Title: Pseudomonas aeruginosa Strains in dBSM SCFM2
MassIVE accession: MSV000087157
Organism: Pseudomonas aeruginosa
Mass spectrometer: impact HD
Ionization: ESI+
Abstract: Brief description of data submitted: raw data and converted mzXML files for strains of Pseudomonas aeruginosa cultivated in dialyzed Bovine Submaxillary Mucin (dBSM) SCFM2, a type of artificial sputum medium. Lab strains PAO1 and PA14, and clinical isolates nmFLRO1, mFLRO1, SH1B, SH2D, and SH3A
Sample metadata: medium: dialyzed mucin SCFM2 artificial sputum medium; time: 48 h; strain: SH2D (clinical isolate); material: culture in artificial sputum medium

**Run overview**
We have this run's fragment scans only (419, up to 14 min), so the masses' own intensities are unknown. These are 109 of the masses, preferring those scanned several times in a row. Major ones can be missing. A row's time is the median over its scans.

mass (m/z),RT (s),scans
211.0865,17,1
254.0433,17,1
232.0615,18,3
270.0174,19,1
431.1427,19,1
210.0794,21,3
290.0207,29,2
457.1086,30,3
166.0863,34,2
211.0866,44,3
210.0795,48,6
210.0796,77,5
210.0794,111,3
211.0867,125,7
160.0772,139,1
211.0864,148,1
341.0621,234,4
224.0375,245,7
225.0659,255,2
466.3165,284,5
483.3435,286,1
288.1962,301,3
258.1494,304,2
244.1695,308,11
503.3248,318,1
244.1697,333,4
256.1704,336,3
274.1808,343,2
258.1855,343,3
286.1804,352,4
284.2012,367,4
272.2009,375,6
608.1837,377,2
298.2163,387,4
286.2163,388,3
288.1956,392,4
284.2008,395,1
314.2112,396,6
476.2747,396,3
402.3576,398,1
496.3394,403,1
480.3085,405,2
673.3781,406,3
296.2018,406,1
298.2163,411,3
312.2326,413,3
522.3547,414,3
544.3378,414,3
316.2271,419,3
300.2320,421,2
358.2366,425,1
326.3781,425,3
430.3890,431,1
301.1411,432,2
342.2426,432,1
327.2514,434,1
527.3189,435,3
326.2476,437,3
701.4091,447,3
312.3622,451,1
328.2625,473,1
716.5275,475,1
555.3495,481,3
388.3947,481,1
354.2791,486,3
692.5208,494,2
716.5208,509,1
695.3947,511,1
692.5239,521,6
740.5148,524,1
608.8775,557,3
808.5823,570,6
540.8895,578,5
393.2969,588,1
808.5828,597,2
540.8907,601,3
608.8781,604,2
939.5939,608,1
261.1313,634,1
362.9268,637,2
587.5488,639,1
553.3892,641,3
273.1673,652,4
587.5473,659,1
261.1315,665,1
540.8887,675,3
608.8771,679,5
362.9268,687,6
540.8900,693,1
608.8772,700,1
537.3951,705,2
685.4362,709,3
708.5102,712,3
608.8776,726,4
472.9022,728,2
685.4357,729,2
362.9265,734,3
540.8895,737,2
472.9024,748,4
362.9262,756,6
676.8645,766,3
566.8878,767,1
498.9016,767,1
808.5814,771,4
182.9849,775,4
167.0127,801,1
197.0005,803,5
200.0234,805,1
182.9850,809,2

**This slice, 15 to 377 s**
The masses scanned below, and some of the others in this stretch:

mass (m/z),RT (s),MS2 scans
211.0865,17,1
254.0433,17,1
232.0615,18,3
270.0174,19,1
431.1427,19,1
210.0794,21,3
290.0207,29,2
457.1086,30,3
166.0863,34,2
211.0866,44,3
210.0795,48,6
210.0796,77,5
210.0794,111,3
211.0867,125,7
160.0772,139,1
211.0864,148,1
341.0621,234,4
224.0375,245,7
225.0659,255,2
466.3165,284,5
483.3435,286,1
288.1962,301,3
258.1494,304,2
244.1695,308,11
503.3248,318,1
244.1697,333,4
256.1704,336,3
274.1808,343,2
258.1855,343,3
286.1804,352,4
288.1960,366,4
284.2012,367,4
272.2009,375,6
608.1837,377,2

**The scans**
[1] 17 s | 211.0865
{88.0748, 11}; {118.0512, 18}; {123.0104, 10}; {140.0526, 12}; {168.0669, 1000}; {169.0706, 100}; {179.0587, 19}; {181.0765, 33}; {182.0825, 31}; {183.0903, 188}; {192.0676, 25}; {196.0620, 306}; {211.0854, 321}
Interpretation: [M+H]+ of Pyocyanin (C13H10N2O); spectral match. Cn1c2cccc(=O)c-2nc2ccccc21.
Fragment ions:
  m/z 181.0765 C12H9N2+ loss of CH2O
  m/z 183.0903 C12H11N2+ loss of CO
  m/z 196.0620 C12H8N2O+•
  m/z 211.0854 C13H11N2O+ (precursor)

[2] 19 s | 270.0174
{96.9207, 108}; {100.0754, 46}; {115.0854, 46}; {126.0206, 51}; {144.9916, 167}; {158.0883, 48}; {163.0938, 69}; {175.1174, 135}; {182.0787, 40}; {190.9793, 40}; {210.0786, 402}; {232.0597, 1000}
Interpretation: Best ion formula, uncertain: C7H14KNNaO4S+. Another ion of the same compound would help confirm this. Some main peaks are unassigned, so the spectrum may be mixed.

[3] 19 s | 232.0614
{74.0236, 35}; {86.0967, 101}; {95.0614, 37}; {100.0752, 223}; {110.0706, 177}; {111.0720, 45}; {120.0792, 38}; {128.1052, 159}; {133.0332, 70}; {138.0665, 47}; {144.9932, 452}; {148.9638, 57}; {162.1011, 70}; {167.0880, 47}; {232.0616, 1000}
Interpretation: Likely 3[N-Morpholino]propane sulfonic acid, O=S(=O)(O)CCCN1CCOCC1 (C7H15NO4S, [M+Na]+). Another ion of the same compound would help confirm this. Confidence 0.87.
Fragment ions:
  m/z 74.0236 C2H4NO2+
  m/z 86.0967 C5H12N+
  m/z 100.0752 C5H10NO+ methylene-morpholinium
  m/z 144.9932 C3H6NaO3S+ loss of C4H9NO
  m/z 232.0616 C7H15NNaO4S+ (precursor)

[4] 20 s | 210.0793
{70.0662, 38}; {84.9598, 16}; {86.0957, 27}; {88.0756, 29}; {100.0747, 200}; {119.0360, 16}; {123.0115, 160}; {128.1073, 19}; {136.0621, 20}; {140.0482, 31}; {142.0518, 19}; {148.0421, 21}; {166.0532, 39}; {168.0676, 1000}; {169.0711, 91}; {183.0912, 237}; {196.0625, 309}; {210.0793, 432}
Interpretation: Elutes with scan 3, and together they fit one molecule, C7H15NO4S, as [M+Na]+ there and [M+H]+ here. So this ion is probably C7H16NO4S+.

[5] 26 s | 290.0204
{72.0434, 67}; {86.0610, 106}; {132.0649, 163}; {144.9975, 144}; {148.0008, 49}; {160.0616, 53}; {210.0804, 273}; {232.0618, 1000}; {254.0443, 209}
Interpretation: Mass differences fit HCl to 254.0443.

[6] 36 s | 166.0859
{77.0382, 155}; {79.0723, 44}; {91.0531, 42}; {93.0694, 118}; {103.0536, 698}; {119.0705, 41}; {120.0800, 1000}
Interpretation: Phenylalanine, NC(Cc1ccccc1)C(=O)O; C9H11NO2, [M+H]+. No standard was run. Confidence 0.93.
Chance of each structure for C9H11NO2 [M+H]+:
  Phenylalanine, NC(Cc1ccccc1)C(=O)O 93%
  something else 7%
Fragment ions:
  m/z 77.0382 C6H5+ phenyl
  m/z 91.0531 C7H7+ benzyl/tropylium
  m/z 93.0694 C7H9+ from *Cc1ccccc1
  m/z 103.0536 C8H7+ loss of CH5NO2
  m/z 120.0800 C8H10N+ phenylalanine immonium

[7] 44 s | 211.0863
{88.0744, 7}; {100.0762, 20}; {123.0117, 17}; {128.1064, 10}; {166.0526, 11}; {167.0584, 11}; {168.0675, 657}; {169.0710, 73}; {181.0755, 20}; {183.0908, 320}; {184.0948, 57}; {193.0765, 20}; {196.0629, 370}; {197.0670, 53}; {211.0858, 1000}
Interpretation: [M+H]+, C13H10N2O, Cn1c2cccc(=O)c-2nc2ccccc21, Pyocyanin [level 2].
Fragment ions:
  m/z 168.0675 C11H8N2+•
  m/z 181.0755 C12H9N2+ loss of CH2O
  m/z 183.0908 C12H11N2+ loss of CO
  m/z 193.0765 C13H9N2+ loss of H2O
  m/z 196.0629 C12H8N2O+•
  m/z 211.0858 C13H11N2O+ (precursor)

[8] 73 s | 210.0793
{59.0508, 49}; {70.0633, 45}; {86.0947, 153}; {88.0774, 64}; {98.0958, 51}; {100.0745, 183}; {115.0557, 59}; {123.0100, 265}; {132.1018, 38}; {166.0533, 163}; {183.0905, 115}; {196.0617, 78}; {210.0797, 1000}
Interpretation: The ion is C7H16NO4S+. A better scan would help confirm this.

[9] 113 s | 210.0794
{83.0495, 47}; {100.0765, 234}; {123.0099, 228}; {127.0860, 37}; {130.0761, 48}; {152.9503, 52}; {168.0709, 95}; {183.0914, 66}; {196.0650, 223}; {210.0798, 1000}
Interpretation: The ion is C7H16NO4S+. A better scan would help confirm this.

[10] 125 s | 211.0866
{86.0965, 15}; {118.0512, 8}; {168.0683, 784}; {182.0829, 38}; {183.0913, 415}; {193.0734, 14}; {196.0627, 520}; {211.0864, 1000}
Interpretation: [M+H]+ of C13H10N2O; best candidate, uncertain: Pyocyanin, C[n+]1c2ccccc2nc2c([O-])cccc21. Confidence 0.62.
Chance of each structure for C13H10N2O [M+H]+:
  Pyocyanin, C[n+]1c2ccccc2nc2c([O-])cccc21 62%
  something else 38%
Fragment ions:
  m/z 168.0683 C11H8N2+•
  m/z 183.0913 C12H11N2+ loss of CO
  m/z 196.0627 C12H8N2O+•
  m/z 211.0864 C13H11N2O+ (precursor)

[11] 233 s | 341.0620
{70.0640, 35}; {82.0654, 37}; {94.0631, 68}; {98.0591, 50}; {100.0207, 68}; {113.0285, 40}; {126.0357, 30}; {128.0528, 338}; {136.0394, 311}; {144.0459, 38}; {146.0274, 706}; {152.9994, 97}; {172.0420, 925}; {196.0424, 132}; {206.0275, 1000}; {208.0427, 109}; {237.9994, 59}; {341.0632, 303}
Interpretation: Likely formula C14H16N2O4S2 ([M+H]+, ion C14H17N2O4S2+). Confidence 0.98.
Fragment ions:
  m/z 98.0591 C5H8NO+
  m/z 100.0207 C4H6NS+
  m/z 128.0528 C6H10NS+
  m/z 136.0394 C7H6NO2+
  m/z 146.0274 C5H8NO2S+
  m/z 152.9994 C7H5O2S+
  m/z 172.0420 C7H10NO2S+
  m/z 196.0424 C9H10NO2S+
  m/z 206.0275 C10H8NO2S+
  m/z 208.0427 C10H10NO2S+
  m/z 237.9994 C10H8NO2S2+
  m/z 341.0632 C14H17N2O4S2+ (precursor)

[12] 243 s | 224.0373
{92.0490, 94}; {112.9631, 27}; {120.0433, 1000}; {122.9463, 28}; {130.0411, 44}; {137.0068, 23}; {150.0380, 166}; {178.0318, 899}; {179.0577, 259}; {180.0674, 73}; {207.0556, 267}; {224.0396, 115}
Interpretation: Likely Dihydroaeruginoic acid, O=C(O)C1CSC(c2ccccc2O)=N1 (C10H9NO3S, [M+H]+). A better scan would help confirm this. Confidence 0.70.
Chance of each structure for C10H9NO3S [M+H]+:
  Dihydroaeruginoic acid, O=C(O)C1CSC(c2ccccc2O)=N1 70%
  something else 30%
Fragment ions:
  m/z 92.0490 C6H6N+
  m/z 120.0433 C7H6NO+
  m/z 178.0318 C9H8NOS+ loss of CH2O2
  m/z 179.0577 C9H9NO3+•
  m/z 224.0396 C10H10NO3S+ (precursor)

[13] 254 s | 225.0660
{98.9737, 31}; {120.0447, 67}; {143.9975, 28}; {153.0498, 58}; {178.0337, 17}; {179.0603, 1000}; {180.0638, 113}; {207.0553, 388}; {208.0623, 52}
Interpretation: [M+H]+ of phenazine-1-carboxylic acid (C13H8N2O2); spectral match. O=C(O)c1cccc2nc3ccccc3nc12.
Fragment ions:
  m/z 179.0603 C12H7N2+ loss of CH2O2
  m/z 207.0553 C13H7N2O+ loss of H2O

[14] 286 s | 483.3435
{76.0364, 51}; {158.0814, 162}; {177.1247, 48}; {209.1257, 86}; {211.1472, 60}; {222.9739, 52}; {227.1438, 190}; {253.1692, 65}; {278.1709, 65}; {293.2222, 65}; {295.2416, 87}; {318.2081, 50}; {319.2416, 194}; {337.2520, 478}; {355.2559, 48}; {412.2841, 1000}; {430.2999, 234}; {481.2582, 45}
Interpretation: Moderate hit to glycocholic acid, CC(CCC(=O)NCC(=O)O)C1CCC2C3C(O)CC4CC(O)CCC4(C)C3CC(O)C12C; C26H43NO6 as [M+NH4]+. The formula is firmer than the structure.
Fragment ions:
  m/z 158.0814 C7H12NO3+
  m/z 319.2416 C24H31+
  m/z 337.2520 C24H33O+
  m/z 412.2841 C26H38NO3+

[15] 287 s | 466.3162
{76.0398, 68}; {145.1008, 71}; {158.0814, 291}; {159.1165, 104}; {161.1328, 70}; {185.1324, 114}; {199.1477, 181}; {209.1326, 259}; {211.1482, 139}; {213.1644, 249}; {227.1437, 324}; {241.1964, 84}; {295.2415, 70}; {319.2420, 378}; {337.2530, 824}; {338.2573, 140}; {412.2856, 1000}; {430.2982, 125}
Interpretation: Appears at about the same time as scan 14, and the two masses fit one molecule, C26H43NO6, as [M+NH4]+ there and [M+H]+ here. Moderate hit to glycocholic acid, CC(CCC(=O)NCC(=O)O)C1CCC2C3C(O)CC4CC(O)CCC4(C)C3CC(O)C12C; C26H43NO6 as [M+H]+. The formula is firmer than the structure.
Fragment ions:
  m/z 76.0398 C2H6NO2+
  m/z 145.1008 C11H13+
  m/z 158.0814 C7H12NO3+
  m/z 159.1165 C12H15+
  m/z 161.1328 C12H17+
  m/z 185.1324 C14H17+
  m/z 199.1477 C15H19+
  m/z 209.1326 C16H17+
  m/z 211.1482 C16H19+
  m/z 319.2420 C24H31+
  m/z 337.2530 C24H33O+
  m/z 412.2856 C26H38NO3+ loss of 3 H2O

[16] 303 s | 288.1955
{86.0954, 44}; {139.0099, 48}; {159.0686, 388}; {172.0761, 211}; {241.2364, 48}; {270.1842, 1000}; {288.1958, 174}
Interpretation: The ion is C18H26NO2+. Confidence 1.00. Class: Quinolines and derivatives.
Fragment ions:
  m/z 86.0954 C5H12N+
  m/z 172.0761 C11H10NO+
  m/z 270.1842 C18H24NO+ loss of H2O
  m/z 288.1958 C18H26NO2+ (precursor)

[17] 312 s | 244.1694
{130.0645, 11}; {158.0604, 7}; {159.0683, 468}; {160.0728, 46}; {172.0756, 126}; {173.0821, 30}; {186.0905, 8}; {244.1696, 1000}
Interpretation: HHQ, CCCCCCCc1cc(=O)c2ccccc2[nH]1; C16H21NO, [M+H]+. No standard was run. Confidence 1.00.
Chance of each structure for C16H21NO [M+H]+:
  HHQ, CCCCCCCc1cc(=O)c2ccccc2[nH]1 100%
  something else 0%
Fragment ions:
  m/z 159.0683 C10H9NO+•
  m/z 172.0756 C11H10NO+ from *CCc1cc(=O)c2ccccc2[nH]1
  m/z 244.1696 C16H22NO+ (precursor)

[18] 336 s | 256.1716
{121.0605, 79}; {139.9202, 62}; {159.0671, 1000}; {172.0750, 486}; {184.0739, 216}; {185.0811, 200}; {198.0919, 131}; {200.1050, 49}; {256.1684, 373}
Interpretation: Reads as calcium adduct ion (CaC13H28O2+). A better scan would help confirm this. Confidence 0.75.

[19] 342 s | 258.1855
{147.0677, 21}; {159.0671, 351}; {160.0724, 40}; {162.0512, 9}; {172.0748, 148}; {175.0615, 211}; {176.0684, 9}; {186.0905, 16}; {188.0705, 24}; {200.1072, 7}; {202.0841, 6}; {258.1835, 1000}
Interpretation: [M+H]+ of C17H23NO; best candidate, uncertain: 2-n-octyl-4-hydroxyquinoline, CCCCCCCCc1cc(=O)c2ccccc2[nH]1. Confidence 0.62. Class: Quinolines and derivatives.
Chance of each structure for C17H23NO [M+H]+:
  2-n-octyl-4-hydroxyquinoline, CCCCCCCCc1cc(=O)c2ccccc2[nH]1 62%
  2-(6-methylheptyl)-1H-quinolin-4-one, CC(C)CCCCCc1cc(=O)c2ccccc2[nH]1 5%
  2-(4-methylheptyl)-1H-quinolin-4-one, CCCC(C)CCCc1cc(=O)c2ccccc2[nH]1 4%
  something else 29%
Fragment ions:
  m/z 159.0671 C10H9NO+•
  m/z 172.0748 C11H10NO+ loss of C6H14
  m/z 186.0905 C12H12NO+ loss of C5H12
  m/z 258.1835 C17H24NO+ (precursor)

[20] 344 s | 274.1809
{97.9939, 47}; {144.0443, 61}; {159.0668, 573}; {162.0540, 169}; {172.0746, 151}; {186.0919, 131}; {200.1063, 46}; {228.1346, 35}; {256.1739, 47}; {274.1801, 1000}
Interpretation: Likely formula C17H23NO2 ([M+H]+, ion C17H24NO2+). Confidence 0.96.
Chance of each structure for C17H23NO2 [M+H]+:
  2-n-octyl-4-hydroxyquinoline N-oxide, CCCCCCCCc1cc(O)c2ccccc2[n+]1[O-] 48%
  2-heptyl-1-methoxy-4(1H)-quinolinone, CCCCCCCc1cc(=O)c2ccccc2n1OC 5%
  something else 47%
Fragment ions:
  m/z 144.0443 C9H6NO+
  m/z 159.0668 C10H9NO+•
  m/z 162.0540 C9H8NO2+
  m/z 172.0746 C11H10NO+
  m/z 186.0919 C12H12NO+ loss of C5H12O
  m/z 200.1063 C13H14NO+ loss of C4H10O
  m/z 274.1801 C17H24NO2+ (precursor)

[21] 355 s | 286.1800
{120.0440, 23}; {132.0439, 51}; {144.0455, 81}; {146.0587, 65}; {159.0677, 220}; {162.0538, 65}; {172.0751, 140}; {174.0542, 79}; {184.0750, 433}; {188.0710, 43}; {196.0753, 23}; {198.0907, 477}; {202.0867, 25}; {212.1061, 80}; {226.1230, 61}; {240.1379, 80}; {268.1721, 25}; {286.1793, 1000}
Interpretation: C18H23NO2, [M+H]+: CCCCCC=CCc1c(C)c(O)c2ccccc2[n+]1[O-] or an isomer (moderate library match).
Fragment ions:
  m/z 120.0440 C7H6NO+
  m/z 132.0439 C8H6NO+
  m/z 159.0677 C10H9NO+•
  m/z 162.0538 C9H8NO2+
  m/z 172.0751 C11H10NO+
  m/z 174.0542 C10H8NO2+
  m/z 184.0750 C12H10NO+
  m/z 188.0710 C11H10NO2+ loss of C7H14
  m/z 198.0907 C13H12NO+ loss of C5H12O
  m/z 202.0867 C12H12NO2+ loss of C6H12
  m/z 212.1061 C14H14NO+ loss of C4H10O
  m/z 226.1230 C15H16NO+ loss of C3H8O
  m/z 240.1379 C16H18NO+ loss of C2H6O
  m/z 286.1793 C18H24NO2+ (precursor)

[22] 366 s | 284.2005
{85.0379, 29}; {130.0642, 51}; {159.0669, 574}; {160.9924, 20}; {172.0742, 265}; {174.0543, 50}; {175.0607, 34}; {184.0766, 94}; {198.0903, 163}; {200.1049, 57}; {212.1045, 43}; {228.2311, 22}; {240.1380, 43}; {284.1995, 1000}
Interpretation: Likely formula C19H25NO ([M+H]+, ion C19H26NO+). A better scan would help confirm this. Confidence 0.84.
Chance of each structure for C19H25NO [M+H]+:
  CCCCCCCCC=Cc1cc(=O)c2ccccc2[nH]1 (in silico) 12%
  3-methyl-2-[(E)-non-1-enyl]-1H-quinolin-4-one, CCCCCCCC=Cc1[nH]c2ccccc2c(=O)c1C 5%
  something else 83%
Fragment ions:
  m/z 130.0642 C9H8N+
  m/z 159.0669 C10H9NO+•
  m/z 198.0903 C13H12NO+ loss of C6H14
  m/z 240.1380 C16H18NO+ loss of C3H8
  m/z 284.1995 C19H26NO+ (precursor)

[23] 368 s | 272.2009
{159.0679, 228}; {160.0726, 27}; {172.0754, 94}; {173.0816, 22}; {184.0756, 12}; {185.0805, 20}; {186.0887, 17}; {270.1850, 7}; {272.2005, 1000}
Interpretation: [M+H]+ of C18H25NO; best candidate, uncertain: 2-Nonylquinolin-4(1h)-One, CCCCCCCCCc1cc(=O)c2ccccc2[nH]1. Confidence 0.65.
Chance of each structure for C18H25NO [M+H]+:
  2-Nonylquinolin-4(1h)-One, CCCCCCCCCc1cc(=O)c2ccccc2[nH]1 65%
  3-methyl-2-octyl-1H-quinolin-4-one, CCCCCCCCc1[nH]c2ccccc2c(=O)c1C 4%
  something else 31%
Fragment ions:
  m/z 159.0679 C10H9NO+•
  m/z 172.0754 C11H10NO+
  m/z 272.2005 C18H26NO+ (precursor)

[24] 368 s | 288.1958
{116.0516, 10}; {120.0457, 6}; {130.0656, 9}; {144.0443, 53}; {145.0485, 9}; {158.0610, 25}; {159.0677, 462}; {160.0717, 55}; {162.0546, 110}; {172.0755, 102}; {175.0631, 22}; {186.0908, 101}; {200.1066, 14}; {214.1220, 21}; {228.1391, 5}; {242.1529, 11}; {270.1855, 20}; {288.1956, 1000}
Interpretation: The ion is C18H26NO2+. Confidence 1.00.
Fragment ions:
  m/z 144.0443 C9H6NO+
  m/z 159.0677 C10H9NO+•
  m/z 162.0546 C9H8NO2+
  m/z 172.0755 C11H10NO+
  m/z 186.0908 C12H12NO+
  m/z 214.1220 C14H16NO+ loss of C4H10O
  m/z 270.1855 C18H24NO+ loss of H2O
  m/z 288.1956 C18H26NO2+ (precursor)

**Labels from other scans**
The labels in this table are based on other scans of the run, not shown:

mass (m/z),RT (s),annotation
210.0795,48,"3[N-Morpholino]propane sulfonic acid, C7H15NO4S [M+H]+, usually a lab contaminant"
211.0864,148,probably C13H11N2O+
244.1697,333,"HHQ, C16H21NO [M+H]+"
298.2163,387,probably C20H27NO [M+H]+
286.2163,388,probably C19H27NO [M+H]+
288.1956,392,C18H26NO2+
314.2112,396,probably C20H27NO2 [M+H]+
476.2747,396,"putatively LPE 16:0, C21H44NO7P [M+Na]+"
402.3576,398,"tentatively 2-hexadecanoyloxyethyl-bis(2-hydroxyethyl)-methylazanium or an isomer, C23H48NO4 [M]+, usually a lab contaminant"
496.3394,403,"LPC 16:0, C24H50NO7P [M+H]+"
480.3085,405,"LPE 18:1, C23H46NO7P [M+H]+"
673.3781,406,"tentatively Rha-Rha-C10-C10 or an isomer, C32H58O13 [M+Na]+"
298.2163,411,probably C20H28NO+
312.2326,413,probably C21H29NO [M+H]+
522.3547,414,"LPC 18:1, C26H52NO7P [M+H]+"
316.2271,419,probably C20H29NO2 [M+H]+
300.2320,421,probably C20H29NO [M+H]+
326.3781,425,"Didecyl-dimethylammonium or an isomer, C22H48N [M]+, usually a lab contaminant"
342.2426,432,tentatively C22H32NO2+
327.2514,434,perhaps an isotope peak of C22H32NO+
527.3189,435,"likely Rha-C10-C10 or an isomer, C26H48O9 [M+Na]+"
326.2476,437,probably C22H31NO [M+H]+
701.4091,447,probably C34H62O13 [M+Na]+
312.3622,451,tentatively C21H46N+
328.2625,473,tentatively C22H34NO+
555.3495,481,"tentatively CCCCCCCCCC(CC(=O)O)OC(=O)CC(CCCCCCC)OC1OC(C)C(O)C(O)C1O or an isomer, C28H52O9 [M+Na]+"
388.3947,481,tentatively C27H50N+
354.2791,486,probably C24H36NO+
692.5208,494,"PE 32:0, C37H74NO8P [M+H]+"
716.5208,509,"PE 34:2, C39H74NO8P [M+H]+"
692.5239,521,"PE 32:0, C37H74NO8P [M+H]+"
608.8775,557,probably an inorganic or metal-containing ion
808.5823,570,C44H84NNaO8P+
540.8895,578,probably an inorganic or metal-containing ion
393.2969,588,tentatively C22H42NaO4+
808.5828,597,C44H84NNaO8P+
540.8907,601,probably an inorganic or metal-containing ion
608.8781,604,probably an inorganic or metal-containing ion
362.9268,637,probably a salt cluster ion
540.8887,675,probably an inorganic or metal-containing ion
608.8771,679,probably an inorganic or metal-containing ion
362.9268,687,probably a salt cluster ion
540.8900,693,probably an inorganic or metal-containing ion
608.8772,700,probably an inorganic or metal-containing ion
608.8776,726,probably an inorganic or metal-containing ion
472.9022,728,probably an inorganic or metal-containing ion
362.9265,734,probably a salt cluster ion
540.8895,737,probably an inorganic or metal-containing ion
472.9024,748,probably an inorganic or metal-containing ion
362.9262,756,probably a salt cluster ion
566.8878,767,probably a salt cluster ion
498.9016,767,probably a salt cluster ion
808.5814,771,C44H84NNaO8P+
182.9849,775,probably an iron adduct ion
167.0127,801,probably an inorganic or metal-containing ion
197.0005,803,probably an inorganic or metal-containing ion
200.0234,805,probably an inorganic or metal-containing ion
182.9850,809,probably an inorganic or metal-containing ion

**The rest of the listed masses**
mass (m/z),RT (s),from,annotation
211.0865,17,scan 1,"putatively Pyocyanin, C13H10N2O [M+H]+"
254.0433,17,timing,"probably [M+2Na-H]+ of the molecule that gives 232.0615 (likely 3[N-Morpholino]propane sulfonic acid), usually a lab contaminant"
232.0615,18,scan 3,"likely 3[N-Morpholino]propane sulfonic acid, C7H15NO4S [M+Na]+, usually a lab contaminant"
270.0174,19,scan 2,tentatively C7H14KNNaO4S+ (the spectrum may be mixed)
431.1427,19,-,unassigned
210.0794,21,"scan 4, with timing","probably [M+H]+ of the molecule that gives 232.0615 (likely 3[N-Morpholino]propane sulfonic acid), usually a lab contaminant"
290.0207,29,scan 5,unassigned
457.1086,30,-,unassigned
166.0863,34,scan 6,"Phenylalanine, C9H11NO2 [M+H]+"
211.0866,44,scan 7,"putatively Pyocyanin, C13H10N2O [M+H]+"
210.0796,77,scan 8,probably C7H16NO4S+
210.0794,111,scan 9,probably C7H16NO4S+
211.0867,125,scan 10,"tentatively Pyocyanin, C13H10N2O [M+H]+"
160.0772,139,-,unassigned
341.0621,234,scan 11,probably C14H16N2O4S2 [M+H]+
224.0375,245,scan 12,"likely Dihydroaeruginoic acid, C10H9NO3S [M+H]+"
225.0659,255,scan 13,"putatively phenazine-1-carboxylic acid, C13H8N2O2 [M+H]+"
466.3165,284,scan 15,"tentatively glycocholic acid or an isomer, C26H43NO6 [M+H]+"
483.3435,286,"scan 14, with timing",probably [M+NH4]+ of the molecule that gives 466.3165 (tentatively glycocholic acid or an isomer)
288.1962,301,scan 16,C18H26NO2+
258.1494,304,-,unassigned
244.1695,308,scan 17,"HHQ, C16H21NO [M+H]+"
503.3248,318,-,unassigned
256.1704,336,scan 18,probably a calcium adduct ion
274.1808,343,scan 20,probably C17H23NO2 [M+H]+
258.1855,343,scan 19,"tentatively 2-n-octyl-4-hydroxyquinoline, C17H23NO [M+H]+"
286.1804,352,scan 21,"tentatively CCCCCC=CCc1c(C)c(O)c2ccccc2[n+]1[O-] or an isomer, C18H23NO2 [M+H]+"
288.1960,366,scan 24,C18H26NO2+
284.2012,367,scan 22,probably C19H25NO [M+H]+
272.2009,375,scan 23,"tentatively 2-Nonylquinolin-4(1h)-One, C18H25NO [M+H]+"
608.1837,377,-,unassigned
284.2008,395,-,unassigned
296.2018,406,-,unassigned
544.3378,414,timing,probably [M+Na]+ of the molecule that gives 522.3547 (LPC 18:1)
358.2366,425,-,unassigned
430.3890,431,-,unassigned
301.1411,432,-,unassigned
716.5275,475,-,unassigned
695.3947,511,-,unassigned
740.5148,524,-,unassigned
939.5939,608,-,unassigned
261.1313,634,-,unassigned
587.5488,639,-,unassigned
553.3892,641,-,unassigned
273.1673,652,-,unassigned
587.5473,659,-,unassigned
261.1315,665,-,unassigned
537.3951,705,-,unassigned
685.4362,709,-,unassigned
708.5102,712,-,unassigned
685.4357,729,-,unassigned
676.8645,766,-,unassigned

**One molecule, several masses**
- At 18 s, 3 masses probably come from one molecule, likely 3[N-Morpholino]propane sulfonic acid (C7H15NO4S), usually a lab contaminant: 232.0615 [M+Na]+, 210.0794 [M+H]+ and 254.0433 [M+2Na-H]+.
- At 284 s, 2 masses probably come from one molecule, tentatively glycocholic acid or an isomer (C26H43NO6): 466.3165 [M+H]+ and 483.3435 [M+NH4]+.
- At 414 s, 2 masses probably come from one molecule, LPC 18:1 (C26H52NO7P): 522.3547 [M+H]+ and 544.3378 [M+Na]+.